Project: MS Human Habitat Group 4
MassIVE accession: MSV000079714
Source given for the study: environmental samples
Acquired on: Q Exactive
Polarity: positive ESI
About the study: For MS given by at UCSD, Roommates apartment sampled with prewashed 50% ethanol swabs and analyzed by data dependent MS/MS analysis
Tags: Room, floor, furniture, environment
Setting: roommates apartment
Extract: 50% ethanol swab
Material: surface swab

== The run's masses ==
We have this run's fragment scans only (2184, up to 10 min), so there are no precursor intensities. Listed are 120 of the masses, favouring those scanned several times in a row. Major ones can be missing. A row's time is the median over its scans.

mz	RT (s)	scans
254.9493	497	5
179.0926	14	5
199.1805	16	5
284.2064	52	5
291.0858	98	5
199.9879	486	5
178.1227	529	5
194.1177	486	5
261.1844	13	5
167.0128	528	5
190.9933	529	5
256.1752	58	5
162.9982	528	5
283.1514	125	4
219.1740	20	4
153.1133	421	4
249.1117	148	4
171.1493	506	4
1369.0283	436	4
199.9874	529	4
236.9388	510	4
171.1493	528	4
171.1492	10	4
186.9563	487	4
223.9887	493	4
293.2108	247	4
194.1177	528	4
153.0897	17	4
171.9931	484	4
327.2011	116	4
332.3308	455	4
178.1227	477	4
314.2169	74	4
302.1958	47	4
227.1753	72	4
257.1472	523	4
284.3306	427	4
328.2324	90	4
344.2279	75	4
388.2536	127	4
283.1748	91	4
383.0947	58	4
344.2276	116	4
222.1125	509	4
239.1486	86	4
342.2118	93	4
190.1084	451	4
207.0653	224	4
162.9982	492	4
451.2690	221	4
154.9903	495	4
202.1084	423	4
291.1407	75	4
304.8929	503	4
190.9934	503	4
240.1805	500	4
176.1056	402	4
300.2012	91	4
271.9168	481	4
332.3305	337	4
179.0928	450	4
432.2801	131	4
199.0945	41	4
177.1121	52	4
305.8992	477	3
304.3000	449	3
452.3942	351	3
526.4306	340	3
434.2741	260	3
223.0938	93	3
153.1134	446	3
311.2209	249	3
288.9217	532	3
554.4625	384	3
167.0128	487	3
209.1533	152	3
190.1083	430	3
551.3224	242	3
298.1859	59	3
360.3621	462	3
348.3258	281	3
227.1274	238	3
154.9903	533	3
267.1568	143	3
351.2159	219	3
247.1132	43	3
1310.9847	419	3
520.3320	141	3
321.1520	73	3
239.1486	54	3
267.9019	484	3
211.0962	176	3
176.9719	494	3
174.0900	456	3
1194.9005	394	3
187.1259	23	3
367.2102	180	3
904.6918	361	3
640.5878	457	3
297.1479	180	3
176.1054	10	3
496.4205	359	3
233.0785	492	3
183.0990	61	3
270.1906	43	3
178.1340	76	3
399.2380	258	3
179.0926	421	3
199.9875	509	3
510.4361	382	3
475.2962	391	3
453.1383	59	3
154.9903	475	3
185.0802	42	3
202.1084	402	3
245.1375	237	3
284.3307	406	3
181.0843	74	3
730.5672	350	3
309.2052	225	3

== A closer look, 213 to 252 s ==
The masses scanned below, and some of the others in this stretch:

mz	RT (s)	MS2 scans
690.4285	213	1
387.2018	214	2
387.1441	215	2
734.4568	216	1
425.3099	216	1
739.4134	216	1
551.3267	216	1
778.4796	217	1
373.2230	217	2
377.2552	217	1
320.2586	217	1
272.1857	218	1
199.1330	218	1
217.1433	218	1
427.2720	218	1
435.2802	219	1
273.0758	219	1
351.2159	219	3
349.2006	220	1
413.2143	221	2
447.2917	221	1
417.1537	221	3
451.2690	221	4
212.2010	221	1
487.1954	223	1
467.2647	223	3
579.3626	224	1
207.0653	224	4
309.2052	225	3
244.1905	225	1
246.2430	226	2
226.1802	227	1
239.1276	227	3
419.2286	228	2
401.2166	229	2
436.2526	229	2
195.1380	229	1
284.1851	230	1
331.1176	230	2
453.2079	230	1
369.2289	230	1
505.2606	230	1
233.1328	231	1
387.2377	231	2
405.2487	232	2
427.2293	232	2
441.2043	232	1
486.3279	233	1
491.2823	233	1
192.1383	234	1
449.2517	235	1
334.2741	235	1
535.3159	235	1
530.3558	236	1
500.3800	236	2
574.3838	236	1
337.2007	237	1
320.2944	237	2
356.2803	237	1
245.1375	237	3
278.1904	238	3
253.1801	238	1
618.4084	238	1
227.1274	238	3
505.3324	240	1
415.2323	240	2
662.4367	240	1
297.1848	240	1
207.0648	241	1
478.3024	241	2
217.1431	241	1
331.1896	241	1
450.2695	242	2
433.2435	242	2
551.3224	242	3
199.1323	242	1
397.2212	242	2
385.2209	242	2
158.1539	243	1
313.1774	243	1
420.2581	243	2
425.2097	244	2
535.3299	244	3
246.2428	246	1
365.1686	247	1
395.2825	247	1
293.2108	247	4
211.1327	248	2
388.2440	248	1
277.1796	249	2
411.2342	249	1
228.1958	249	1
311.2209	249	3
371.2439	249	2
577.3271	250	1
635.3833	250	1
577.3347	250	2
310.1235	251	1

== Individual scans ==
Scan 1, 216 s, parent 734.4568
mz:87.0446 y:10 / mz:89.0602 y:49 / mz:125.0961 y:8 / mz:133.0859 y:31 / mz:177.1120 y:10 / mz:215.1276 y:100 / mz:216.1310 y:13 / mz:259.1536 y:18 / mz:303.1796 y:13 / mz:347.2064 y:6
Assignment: Assigned ions: 259.1536 C13H23O5+, 215.1276 C11H19O4+, 89.0602 C4H9O2+. C33H68NO16+; most likely C33H64O16 as [M+NH4]+. No structure assigned. Estimated probability 0.84.

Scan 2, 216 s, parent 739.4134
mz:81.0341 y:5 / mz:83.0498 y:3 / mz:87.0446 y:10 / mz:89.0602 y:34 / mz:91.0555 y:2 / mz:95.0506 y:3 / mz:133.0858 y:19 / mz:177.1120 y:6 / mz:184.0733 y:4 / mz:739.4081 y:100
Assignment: Comes out with scan 1, and together they fit one molecule, C33H64O16, as [M+NH4]+ there and [M+Na]+ here. Without that clue: Fragments with one fitting formula: 89.0602 C4H9O2+, 87.0446 C4H7O2+, 83.0498 C5H7O+, 81.0341 C5H5O+. Often a marker: 89.0602 (polyethylene glycol unit); isomers are possible. Formula: undetermined. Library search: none.

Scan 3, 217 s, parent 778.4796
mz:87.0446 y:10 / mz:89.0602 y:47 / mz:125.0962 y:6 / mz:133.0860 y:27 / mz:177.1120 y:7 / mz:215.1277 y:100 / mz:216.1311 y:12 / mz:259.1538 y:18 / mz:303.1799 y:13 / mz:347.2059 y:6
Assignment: Fragments: 303.1799 C15H27O6+, 259.1538 C13H23O5+, 215.1277 C11H19O4+, 89.0602 C4H9O2+. C35H72NO17+; most likely C35H68O17 as [M+NH4]+. No structure assigned. Estimated probability 0.96.
Ranked candidates for C35H68O17 [M+NH4]+:
O=C(O)CCCCCCCC(=O)OCCOCCOCCOCCOCCOCCOCCOCCOCCOCCOCCOCCOCCO (in silico): 22%
not listed: 78%

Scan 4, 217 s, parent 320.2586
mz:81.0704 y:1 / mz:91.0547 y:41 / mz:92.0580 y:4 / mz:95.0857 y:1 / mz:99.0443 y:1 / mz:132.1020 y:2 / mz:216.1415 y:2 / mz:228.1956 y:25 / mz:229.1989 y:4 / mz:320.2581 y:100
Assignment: C20H34NO2+; most likely C20H34NO2 as [M]+. No structure assigned. Estimated probability 0.84.
Ranked candidates for C20H34NO2 [M]+:
C[N+](C)(CCCCCCCCCCC(=O)O)Cc1ccccc1 (in silico): 16%
not listed: 84%

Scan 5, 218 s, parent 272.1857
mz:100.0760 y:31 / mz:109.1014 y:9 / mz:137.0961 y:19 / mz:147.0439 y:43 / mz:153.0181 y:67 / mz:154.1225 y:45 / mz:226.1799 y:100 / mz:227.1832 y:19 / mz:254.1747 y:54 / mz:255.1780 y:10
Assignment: Losses from the precursor: H2O to 254.1747, CH2O2 to 226.1799. Fragments: 254.1747 C14H24NO3+, 226.1799 C13H24NO2+. C14H26NO4+; most likely C14H25NO4 as [M+H]+. No structure assigned. Estimated probability 0.81.

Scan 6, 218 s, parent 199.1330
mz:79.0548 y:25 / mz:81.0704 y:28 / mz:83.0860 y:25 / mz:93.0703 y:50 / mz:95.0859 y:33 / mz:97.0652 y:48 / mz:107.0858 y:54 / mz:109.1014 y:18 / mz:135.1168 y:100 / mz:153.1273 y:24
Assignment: Fragments: 135.1168 C10H15+, 107.0858 C8H11+. Ion formula C11H19O3+; adduct and structure open. Estimated probability 1.00.

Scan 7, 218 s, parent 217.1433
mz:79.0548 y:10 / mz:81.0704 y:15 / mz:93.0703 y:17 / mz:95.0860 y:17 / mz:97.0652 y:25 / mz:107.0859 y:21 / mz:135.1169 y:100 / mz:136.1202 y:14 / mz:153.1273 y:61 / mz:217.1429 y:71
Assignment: Fragment formulas: 153.1273 C10H17O+, 135.1169 C10H15+, 107.0859 C8H11+, 97.0652 C6H9O+, 95.0860 C7H11+, 93.0703 C7H9+. Ion formula C11H21O4+; adduct and structure open. Estimated probability 1.00.

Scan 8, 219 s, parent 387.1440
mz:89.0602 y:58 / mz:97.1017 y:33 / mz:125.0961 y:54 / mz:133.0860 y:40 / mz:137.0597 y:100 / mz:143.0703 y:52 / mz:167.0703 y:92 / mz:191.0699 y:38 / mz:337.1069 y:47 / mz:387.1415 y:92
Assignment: Formula candidates: C21H23O7+ 0.75. If right, neutral C21H22O7, [M+H]+. Under C21H23O7+: assigned ions: 167.0703 C9H11O3+, 137.0597 C8H9O2+, 89.0602 C4H9O2+. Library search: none.

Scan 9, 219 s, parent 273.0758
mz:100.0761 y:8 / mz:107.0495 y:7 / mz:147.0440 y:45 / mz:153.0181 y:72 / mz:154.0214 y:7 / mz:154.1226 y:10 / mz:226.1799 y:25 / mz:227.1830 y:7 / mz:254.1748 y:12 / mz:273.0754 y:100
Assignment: C15H13O5+; most likely C15H12O5 as [M+H]+. No structure assigned. Estimated probability 0.98.
Ranked candidates for C15H12O5 [M+H]+:
naringenin, O=C1CC(c2ccc(O)cc2)Oc2cc(O)cc(O)c21: 14%
Naringenin chalcone, O=C(C=Cc1ccc(O)cc1)c1c(O)cc(O)cc1O: 6%
not listed: 80%

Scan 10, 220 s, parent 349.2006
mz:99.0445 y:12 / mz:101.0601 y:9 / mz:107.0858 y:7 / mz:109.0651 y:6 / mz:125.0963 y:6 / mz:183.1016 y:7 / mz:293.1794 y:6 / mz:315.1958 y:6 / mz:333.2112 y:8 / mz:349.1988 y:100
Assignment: Fragments with one fitting formula: 125.0963 C8H13O+, 109.0651 C7H9O+, 107.0858 C8H11+, 101.0601 C5H9O2+, 99.0445 C5H7O2+. Formula: undetermined. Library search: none.

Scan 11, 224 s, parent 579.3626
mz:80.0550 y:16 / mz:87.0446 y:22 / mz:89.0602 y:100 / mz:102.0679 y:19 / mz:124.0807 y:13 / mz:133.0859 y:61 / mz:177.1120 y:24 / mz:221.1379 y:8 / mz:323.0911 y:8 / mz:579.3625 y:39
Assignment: Fragments with one fitting formula: 89.0602 C4H9O2+, 87.0446 C4H7O2+. Often a marker: 89.0602 (polyethylene glycol unit); isomers are possible. Formula: undetermined. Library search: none.

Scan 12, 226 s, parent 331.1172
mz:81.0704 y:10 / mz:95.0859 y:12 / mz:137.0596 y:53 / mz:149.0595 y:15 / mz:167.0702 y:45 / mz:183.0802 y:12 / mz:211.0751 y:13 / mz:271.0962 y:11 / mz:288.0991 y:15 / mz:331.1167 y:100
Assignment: Peaks explained: 167.0702 C9H11O3+, 137.0596 C8H9O2+. C18H19O6+; most likely C18H18O6 as [M+H]+. No structure assigned. Estimated probability 0.80.

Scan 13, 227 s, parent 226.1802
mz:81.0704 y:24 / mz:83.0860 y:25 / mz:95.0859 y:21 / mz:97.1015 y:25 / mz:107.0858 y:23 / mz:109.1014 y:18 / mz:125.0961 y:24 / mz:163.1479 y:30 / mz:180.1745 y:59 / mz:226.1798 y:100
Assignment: Assigned product ions: 180.1745 C12H22N+, 163.1479 C12H19+. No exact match. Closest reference: Brassylic acid, O=C(O)CCCCCCCCCCCC(=O)O ([M+H-H2O]+ 227.1642), shifted by -0.9840 (+HN -O). That gives C13H24NO2+. The link is tentative.

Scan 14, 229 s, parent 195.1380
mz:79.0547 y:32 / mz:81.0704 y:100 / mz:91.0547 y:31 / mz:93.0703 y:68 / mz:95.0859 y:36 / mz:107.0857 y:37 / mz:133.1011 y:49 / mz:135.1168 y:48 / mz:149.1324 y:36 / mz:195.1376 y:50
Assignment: Fragment formulas: 93.0703 C7H9+, 81.0704 C6H9+. Ion formula C12H19O2+; adduct and structure open. Estimated probability 1.00.

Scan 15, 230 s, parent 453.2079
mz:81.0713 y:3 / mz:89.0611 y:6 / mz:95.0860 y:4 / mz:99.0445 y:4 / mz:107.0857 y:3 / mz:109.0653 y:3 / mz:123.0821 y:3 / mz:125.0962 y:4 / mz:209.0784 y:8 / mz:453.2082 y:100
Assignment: Ion formula probably C21H34NaO9+. This ion alone may not settle the call.

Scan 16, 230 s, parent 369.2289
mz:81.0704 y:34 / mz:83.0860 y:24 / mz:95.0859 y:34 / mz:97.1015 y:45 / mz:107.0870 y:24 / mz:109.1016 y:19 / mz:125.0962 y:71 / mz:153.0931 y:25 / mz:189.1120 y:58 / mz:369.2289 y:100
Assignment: Assigned product ions: 189.1120 C9H17O4+, 125.0962 C8H13O+, 97.1015 C7H13+. Ion formula C20H33O6+; adduct and structure open. Estimated probability 1.00.

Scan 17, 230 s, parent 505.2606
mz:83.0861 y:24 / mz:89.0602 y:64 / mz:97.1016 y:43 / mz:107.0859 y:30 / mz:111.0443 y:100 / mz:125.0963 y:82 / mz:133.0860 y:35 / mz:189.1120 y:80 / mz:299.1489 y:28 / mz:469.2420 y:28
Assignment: Losses from the precursor: 2 H2O to 469.2420. Ion formula probably C22H42NaO11+. This ion alone may not settle the call. Estimated probability 0.60.

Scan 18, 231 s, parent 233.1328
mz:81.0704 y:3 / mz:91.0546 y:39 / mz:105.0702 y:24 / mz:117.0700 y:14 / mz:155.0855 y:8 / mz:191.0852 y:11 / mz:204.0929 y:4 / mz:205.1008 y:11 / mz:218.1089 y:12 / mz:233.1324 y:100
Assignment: Peaks explained: 205.1008 C16H13+, 191.0852 C15H11+, 155.0855 C12H11+, 117.0700 C9H9+, 105.0702 C8H9+, 91.0546 C7H7+. Ion formula C18H17+; adduct and structure open. Estimated probability 1.00.
Ranked candidates:
C=CC=C1c2ccccc2CCc2ccccc21 as [M+H]+: 11%
OCCC=C1c2ccccc2CCc2ccccc21 as [M+H-H2O]+: 3%
not listed: 86%

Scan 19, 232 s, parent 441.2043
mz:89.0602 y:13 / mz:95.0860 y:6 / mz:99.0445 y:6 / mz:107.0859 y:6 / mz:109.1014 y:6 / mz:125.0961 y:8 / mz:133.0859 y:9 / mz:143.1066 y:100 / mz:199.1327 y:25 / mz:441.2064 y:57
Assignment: Fragments with one fitting formula: 143.1066 C8H15O2+, 125.0961 C8H13O+, 109.1014 C8H13+, 107.0859 C8H11+, 89.0602 C4H9O2+. Formula candidates: C29H29O4+ 0.27. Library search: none.

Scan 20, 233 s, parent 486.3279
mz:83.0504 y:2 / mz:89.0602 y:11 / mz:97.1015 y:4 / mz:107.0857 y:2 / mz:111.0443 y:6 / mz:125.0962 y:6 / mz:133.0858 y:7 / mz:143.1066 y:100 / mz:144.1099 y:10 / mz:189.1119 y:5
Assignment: Fragment formulas: 143.1066 C8H15O2+, 125.0962 C8H13O+, 89.0602 C4H9O2+. Tentatively CCCCCC(=O)OCCOCCOCCOCCOCCOCCOCCOCCO (C22H44O10, [M+NH4]+). Estimated probability 0.51.
Ranked candidates for C22H44O10 [M+NH4]+:
CCCCCC(=O)OCCOCCOCCOCCOCCOCCOCCOCCO: 51%
not listed: 49%

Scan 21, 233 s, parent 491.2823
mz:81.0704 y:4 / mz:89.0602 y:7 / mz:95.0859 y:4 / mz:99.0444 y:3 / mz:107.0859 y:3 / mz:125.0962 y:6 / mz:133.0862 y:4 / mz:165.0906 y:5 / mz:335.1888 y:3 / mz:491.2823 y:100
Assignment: Comes out with scan 20, and together they fit one molecule, C22H44O10, as [M+NH4]+ there and [M+Na]+ here. The ion is then C22H44NaO10+.

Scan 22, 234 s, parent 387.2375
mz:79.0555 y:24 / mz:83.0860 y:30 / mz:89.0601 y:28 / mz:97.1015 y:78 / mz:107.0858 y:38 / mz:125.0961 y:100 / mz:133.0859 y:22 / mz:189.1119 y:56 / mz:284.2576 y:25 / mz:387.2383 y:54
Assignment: Fragment formulas: 125.0961 C8H13O+, 97.1015 C7H13+. Ion formula C20H35O7+; adduct and structure open. Estimated probability 0.97.

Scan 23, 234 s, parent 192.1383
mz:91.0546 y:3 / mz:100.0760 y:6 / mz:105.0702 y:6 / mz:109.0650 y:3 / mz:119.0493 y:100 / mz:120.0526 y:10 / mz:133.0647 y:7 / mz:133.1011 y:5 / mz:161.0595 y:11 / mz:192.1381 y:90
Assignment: Assigned product ions: 133.0647 C9H9O+, 119.0493 C8H7O+, 100.0760 C5H10NO+. Ion formula C12H18NO+; adduct and structure open. Estimated probability 1.00.

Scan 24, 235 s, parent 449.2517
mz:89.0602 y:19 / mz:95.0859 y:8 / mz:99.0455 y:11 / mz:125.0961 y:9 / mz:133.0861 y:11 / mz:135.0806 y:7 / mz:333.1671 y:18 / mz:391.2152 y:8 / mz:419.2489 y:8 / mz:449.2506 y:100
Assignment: Fragments with one fitting formula: 135.0806 C9H11O+, 125.0961 C8H13O+, 95.0859 C7H11+, 89.0602 C4H9O2+. Often a marker: 89.0602 (polyethylene glycol unit); isomers are possible. Formula: undetermined. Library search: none.

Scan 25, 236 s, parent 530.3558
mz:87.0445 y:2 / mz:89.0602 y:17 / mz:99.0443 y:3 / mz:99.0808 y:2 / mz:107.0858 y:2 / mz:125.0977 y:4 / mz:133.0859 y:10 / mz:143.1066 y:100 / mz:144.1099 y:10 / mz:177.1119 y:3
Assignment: Fragment formulas: 143.1066 C8H15O2+, 89.0602 C4H9O2+. Tentatively CCCCCC(=O)OCCOCCOCCOCCOCCOCCOCCOCCOCCO (C24H48O11, [M+NH4]+). Estimated probability 0.65.
Ranked candidates for C24H48O11 [M+NH4]+:
CCCCCC(=O)OCCOCCOCCOCCOCCOCCOCCOCCOCCO: 65%
not listed: 35%

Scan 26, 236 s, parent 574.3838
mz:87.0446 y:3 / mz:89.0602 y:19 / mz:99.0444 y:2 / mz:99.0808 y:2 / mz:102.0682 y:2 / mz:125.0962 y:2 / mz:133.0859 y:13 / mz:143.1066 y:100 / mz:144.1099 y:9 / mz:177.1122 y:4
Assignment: Fragments with one fitting formula: 143.1066 C8H15O2+, 89.0602 C4H9O2+. Often a marker: 89.0602 (polyethylene glycol unit); isomers are possible. Formula candidates: C28H58NNaO7P+ 0.31; C30H57NO7P+ 0.10. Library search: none.

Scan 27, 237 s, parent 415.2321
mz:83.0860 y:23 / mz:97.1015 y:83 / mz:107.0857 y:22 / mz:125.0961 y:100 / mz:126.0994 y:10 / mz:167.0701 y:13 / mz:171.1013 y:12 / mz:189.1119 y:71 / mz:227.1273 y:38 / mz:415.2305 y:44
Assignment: Assigned product ions: 125.0961 C8H13O+, 97.1015 C7H13+. Ion formula C21H35O8+; adduct and structure open. Estimated probability 0.94.

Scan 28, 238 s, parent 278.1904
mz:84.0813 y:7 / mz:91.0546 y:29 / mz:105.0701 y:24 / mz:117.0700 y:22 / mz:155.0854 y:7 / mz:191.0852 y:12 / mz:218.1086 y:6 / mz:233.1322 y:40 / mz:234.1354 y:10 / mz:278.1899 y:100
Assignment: Fragments: 233.1322 C18H17+, 105.0701 C8H9+, 91.0546 C7H7+. Ion formula C20H24N+; adduct and structure open. Estimated probability 1.00. Class: Dibenzocycloheptenes.

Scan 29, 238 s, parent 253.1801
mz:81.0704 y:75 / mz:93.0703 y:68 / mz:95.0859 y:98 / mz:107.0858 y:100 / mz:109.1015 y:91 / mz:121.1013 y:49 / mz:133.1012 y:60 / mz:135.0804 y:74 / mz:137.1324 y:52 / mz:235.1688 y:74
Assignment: C15H25O3+; most likely C15H24O3 as [M+H]+. No structure assigned. Estimated probability 0.93.

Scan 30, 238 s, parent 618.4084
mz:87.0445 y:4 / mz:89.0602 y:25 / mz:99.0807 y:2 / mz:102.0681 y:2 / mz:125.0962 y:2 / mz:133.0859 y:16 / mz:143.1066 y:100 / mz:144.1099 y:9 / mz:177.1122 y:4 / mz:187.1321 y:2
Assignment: Assigned ions: 143.1066 C8H15O2+, 89.0602 C4H9O2+, 87.0445 C4H7O2+. [M+NH4]+ of C28H56O13, probably CCCCCC(=O)OCCOCCOCCOCCOCCOCCOCCOCCOCCOCCOCCO. Estimated probability 0.72.
Ranked candidates for C28H56O13 [M+NH4]+:
CCCCCC(=O)OCCOCCOCCOCCOCCOCCOCCOCCOCCOCCOCCO: 72%
CCC(C)(C)C(=O)OCCOCCOCCOCCOCCOCCOCCOCCOCCOCCOCCO: 3%
not listed: 25%

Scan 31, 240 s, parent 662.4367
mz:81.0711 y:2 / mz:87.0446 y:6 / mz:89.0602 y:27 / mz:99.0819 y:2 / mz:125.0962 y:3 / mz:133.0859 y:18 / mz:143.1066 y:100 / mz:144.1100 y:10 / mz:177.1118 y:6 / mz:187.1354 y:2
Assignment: Fragments with one fitting formula: 143.1066 C8H15O2+, 89.0602 C4H9O2+, 87.0446 C4H7O2+. Often a marker: 89.0602 (polyethylene glycol unit); isomers are possible. Formula: undetermined. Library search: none.

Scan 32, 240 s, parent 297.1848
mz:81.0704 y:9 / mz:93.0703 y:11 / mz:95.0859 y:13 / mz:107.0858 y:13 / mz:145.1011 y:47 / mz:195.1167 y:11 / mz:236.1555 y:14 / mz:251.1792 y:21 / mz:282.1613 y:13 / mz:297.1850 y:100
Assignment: Assigned product ions: 251.1792 C19H23+, 145.1011 C11H13+. Ion formula C20H25O2+; adduct and structure open. Estimated probability 1.00. Class: Prenol lipids.

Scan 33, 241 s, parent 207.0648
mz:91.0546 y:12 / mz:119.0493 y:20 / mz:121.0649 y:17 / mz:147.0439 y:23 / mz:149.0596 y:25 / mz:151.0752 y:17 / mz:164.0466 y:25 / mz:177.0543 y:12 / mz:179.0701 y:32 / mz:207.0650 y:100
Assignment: Peaks explained: 179.0701 C10H11O3+, 149.0596 C9H9O2+. Ion formula C11H11O4+; adduct and structure open. Estimated probability 1.00.

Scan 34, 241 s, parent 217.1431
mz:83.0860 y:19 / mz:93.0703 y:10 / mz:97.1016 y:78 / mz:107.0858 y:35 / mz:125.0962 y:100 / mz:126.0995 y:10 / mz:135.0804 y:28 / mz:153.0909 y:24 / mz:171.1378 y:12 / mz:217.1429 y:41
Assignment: Losses from the precursor: CH2O2 to 171.1378. Fragments: 153.0909 C9H13O2+, 135.0804 C9H11O+, 125.0962 C8H13O+, 107.0858 C8H11+, 97.1016 C7H13+, 83.0860 C6H11+. Tentatively azelaic acid monoethyl ester, CCOC(=O)CCCCCCCC(=O)O (C11H20O4, [M+H]+). Estimated probability 0.55.
Ranked candidates for C11H20O4 [M+H]+:
azelaic acid monoethyl ester, CCOC(=O)CCCCCCCC(=O)O: 55%
Undecanedioic acid, O=C(O)CCCCCCCCCC(=O)O: 3%
not listed: 42%

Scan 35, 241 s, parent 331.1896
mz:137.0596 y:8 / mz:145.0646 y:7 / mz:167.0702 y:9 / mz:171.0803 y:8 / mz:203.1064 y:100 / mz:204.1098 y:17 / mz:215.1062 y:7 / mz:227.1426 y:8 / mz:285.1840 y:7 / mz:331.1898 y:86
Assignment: Fragment formulas: 203.1064 C13H15O2+, 167.0702 C9H11O3+, 137.0596 C8H9O2+. Ion formula C20H27O4+; adduct and structure open. Estimated probability 1.00.

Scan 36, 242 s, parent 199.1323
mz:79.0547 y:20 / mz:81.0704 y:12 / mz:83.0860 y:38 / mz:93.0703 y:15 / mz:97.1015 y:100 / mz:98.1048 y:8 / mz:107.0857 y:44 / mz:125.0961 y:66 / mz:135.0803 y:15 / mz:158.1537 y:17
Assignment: Comes out with scan 34, and the two masses fit one molecule, C11H20O4, as [M+H]+ there and [M+H-H2O]+ here. The ion is then C11H19O3+.
Ranked candidates for C11H20O4 [M+H-H2O]+:
azelaic acid monoethyl ester, CCOC(=O)CCCCCCCC(=O)O: 30%
not listed: 70%

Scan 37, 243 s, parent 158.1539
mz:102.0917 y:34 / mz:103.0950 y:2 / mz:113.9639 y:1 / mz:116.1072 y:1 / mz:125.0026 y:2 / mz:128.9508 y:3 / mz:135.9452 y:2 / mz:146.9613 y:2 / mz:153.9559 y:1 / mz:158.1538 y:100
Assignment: C9H20NO+; most likely C9H19NO as [M+H]+. No structure assigned. Estimated probability 0.96.

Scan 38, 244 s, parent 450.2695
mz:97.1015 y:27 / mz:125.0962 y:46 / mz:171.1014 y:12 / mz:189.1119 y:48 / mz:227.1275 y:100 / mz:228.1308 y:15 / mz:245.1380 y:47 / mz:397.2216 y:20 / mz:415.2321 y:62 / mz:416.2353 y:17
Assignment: Peaks explained: 415.2321 C21H35O8+, 245.1380 C12H21O5+, 227.1275 C12H19O4+, 189.1119 C9H17O4+. Ion formula probably C21H40NO9+.

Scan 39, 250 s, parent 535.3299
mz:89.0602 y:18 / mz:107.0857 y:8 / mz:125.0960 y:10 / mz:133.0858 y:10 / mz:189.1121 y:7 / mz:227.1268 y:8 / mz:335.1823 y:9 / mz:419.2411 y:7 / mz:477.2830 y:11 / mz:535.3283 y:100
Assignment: Fragments with one fitting formula: 125.0960 C8H13O+, 107.0857 C8H11+, 89.0602 C4H9O2+. Often a marker: 89.0602 (polyethylene glycol unit); isomers are possible. Formula: undetermined. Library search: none.

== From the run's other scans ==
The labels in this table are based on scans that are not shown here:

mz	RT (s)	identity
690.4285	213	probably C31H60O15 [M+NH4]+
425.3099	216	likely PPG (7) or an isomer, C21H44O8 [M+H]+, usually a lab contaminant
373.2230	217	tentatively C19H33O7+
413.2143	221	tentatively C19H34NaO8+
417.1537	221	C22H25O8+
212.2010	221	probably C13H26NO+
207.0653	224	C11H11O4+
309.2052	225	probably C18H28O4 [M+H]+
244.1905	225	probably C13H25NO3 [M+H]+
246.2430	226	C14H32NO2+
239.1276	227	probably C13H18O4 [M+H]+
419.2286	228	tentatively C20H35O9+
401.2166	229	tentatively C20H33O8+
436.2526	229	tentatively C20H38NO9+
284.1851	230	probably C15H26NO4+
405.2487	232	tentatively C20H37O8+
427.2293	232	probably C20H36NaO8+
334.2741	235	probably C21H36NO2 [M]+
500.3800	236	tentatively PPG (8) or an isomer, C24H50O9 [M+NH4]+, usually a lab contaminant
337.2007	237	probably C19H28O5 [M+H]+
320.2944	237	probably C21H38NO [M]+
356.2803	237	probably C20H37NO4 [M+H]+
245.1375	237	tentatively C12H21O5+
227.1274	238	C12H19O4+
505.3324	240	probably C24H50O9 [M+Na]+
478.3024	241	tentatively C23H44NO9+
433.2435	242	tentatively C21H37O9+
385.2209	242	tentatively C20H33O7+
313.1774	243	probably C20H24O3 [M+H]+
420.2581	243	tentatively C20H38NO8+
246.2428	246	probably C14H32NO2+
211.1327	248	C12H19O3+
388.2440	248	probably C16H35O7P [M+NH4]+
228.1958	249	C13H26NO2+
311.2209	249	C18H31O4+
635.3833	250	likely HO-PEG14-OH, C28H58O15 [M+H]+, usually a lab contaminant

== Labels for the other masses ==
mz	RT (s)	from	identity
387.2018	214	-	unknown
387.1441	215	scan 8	unknown
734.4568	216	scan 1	probably C33H64O16 [M+NH4]+
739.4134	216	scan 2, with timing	probably [M+Na]+ of the molecule that gives 734.4568 (C33H64O16)
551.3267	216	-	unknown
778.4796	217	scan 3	probably C35H68O17 [M+NH4]+
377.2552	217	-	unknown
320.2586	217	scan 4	probably C20H34NO2 [M]+
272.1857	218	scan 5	probably C14H25NO4 [M+H]+
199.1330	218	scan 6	C11H19O3+
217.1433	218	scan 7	C11H21O4+
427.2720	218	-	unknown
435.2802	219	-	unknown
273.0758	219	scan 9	probably C15H12O5 [M+H]+
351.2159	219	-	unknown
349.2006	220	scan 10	unknown
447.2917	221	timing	probably [M+Na]+ of the molecule that gives 425.3099 (likely PPG (7) or an isomer), usually a lab contaminant
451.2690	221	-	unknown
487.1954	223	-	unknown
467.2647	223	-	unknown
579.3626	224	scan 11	unknown
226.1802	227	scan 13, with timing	probably [M+H-H2O]+ of the molecule that gives 244.1905 (C13H25NO3)
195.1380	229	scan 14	C12H19O2+
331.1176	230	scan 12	probably C18H18O6 [M+H]+
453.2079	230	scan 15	tentatively C21H34NaO9+
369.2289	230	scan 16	C20H33O6+
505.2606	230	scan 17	tentatively C22H42NaO11+
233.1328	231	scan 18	C18H17+
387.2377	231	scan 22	C20H35O7+
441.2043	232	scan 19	unknown
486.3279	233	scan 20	tentatively CCCCCC(=O)OCCOCCOCCOCCOCCOCCOCCOCCO, C22H44O10 [M+NH4]+, usually a lab contaminant
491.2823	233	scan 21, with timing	probably [M+Na]+ of the molecule that gives 486.3279 (tentatively CCCCCC(=O)OCCOCCOCCOCCOCCOCCOCCOCCO), usually a lab contaminant
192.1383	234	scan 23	C12H18NO+
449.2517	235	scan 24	unknown
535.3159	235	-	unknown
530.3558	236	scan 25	tentatively CCCCCC(=O)OCCOCCOCCOCCOCCOCCOCCOCCOCCO, C24H48O11 [M+NH4]+, usually a lab contaminant
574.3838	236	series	probably an ethoxylated polymer, in a series 44.026 Da apart in neutral mass
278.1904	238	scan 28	C20H24N+
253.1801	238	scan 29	probably C15H24O3 [M+H]+
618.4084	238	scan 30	likely CCCCCC(=O)OCCOCCOCCOCCOCCOCCOCCOCCOCCOCCOCCO, C28H56O13 [M+NH4]+, usually a lab contaminant
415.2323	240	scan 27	C21H35O8+
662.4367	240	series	probably an ethoxylated polymer, in a series 44.026 Da apart in neutral mass
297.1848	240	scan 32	C20H25O2+
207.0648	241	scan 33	C11H11O4+
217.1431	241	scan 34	tentatively azelaic acid monoethyl ester, C11H20O4 [M+H]+
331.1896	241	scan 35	C20H27O4+
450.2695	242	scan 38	tentatively C21H40NO9+
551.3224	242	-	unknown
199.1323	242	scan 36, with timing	probably [M+H-H2O]+ of the molecule that gives 217.1431 (tentatively azelaic acid monoethyl ester)
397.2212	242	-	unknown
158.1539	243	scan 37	probably C9H19NO [M+H]+
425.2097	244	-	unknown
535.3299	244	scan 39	unknown
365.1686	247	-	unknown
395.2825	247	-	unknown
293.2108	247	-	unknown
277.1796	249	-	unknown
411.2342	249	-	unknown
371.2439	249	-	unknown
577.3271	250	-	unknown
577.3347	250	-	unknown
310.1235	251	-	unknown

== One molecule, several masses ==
- At 216 s, 2 masses probably come from one molecule, C33H64O16: 734.4568 [M+NH4]+ and 739.4134 [M+Na]+.
- At 216 s, 2 masses probably come from one molecule, likely PPG (7) or an isomer (C21H44O8), usually a lab contaminant: 425.3099 [M+H]+ and 447.2917 [M+Na]+.
- At 225 s, 2 masses probably come from one molecule, C13H25NO3: 244.1905 [M+H]+ and 226.1802 [M+H-H2O]+.
- At 233 s, 2 masses probably come from one molecule, tentatively CCCCCC(=O)OCCOCCOCCOCCOCCOCCOCCOCCO (C22H44O10), usually a lab contaminant: 486.3279 [M+NH4]+ and 491.2823 [M+Na]+.
- At 241 s, 2 masses probably come from one molecule, tentatively azelaic acid monoethyl ester (C11H20O4): 217.1431 [M+H]+ and 199.1323 [M+H-H2O]+.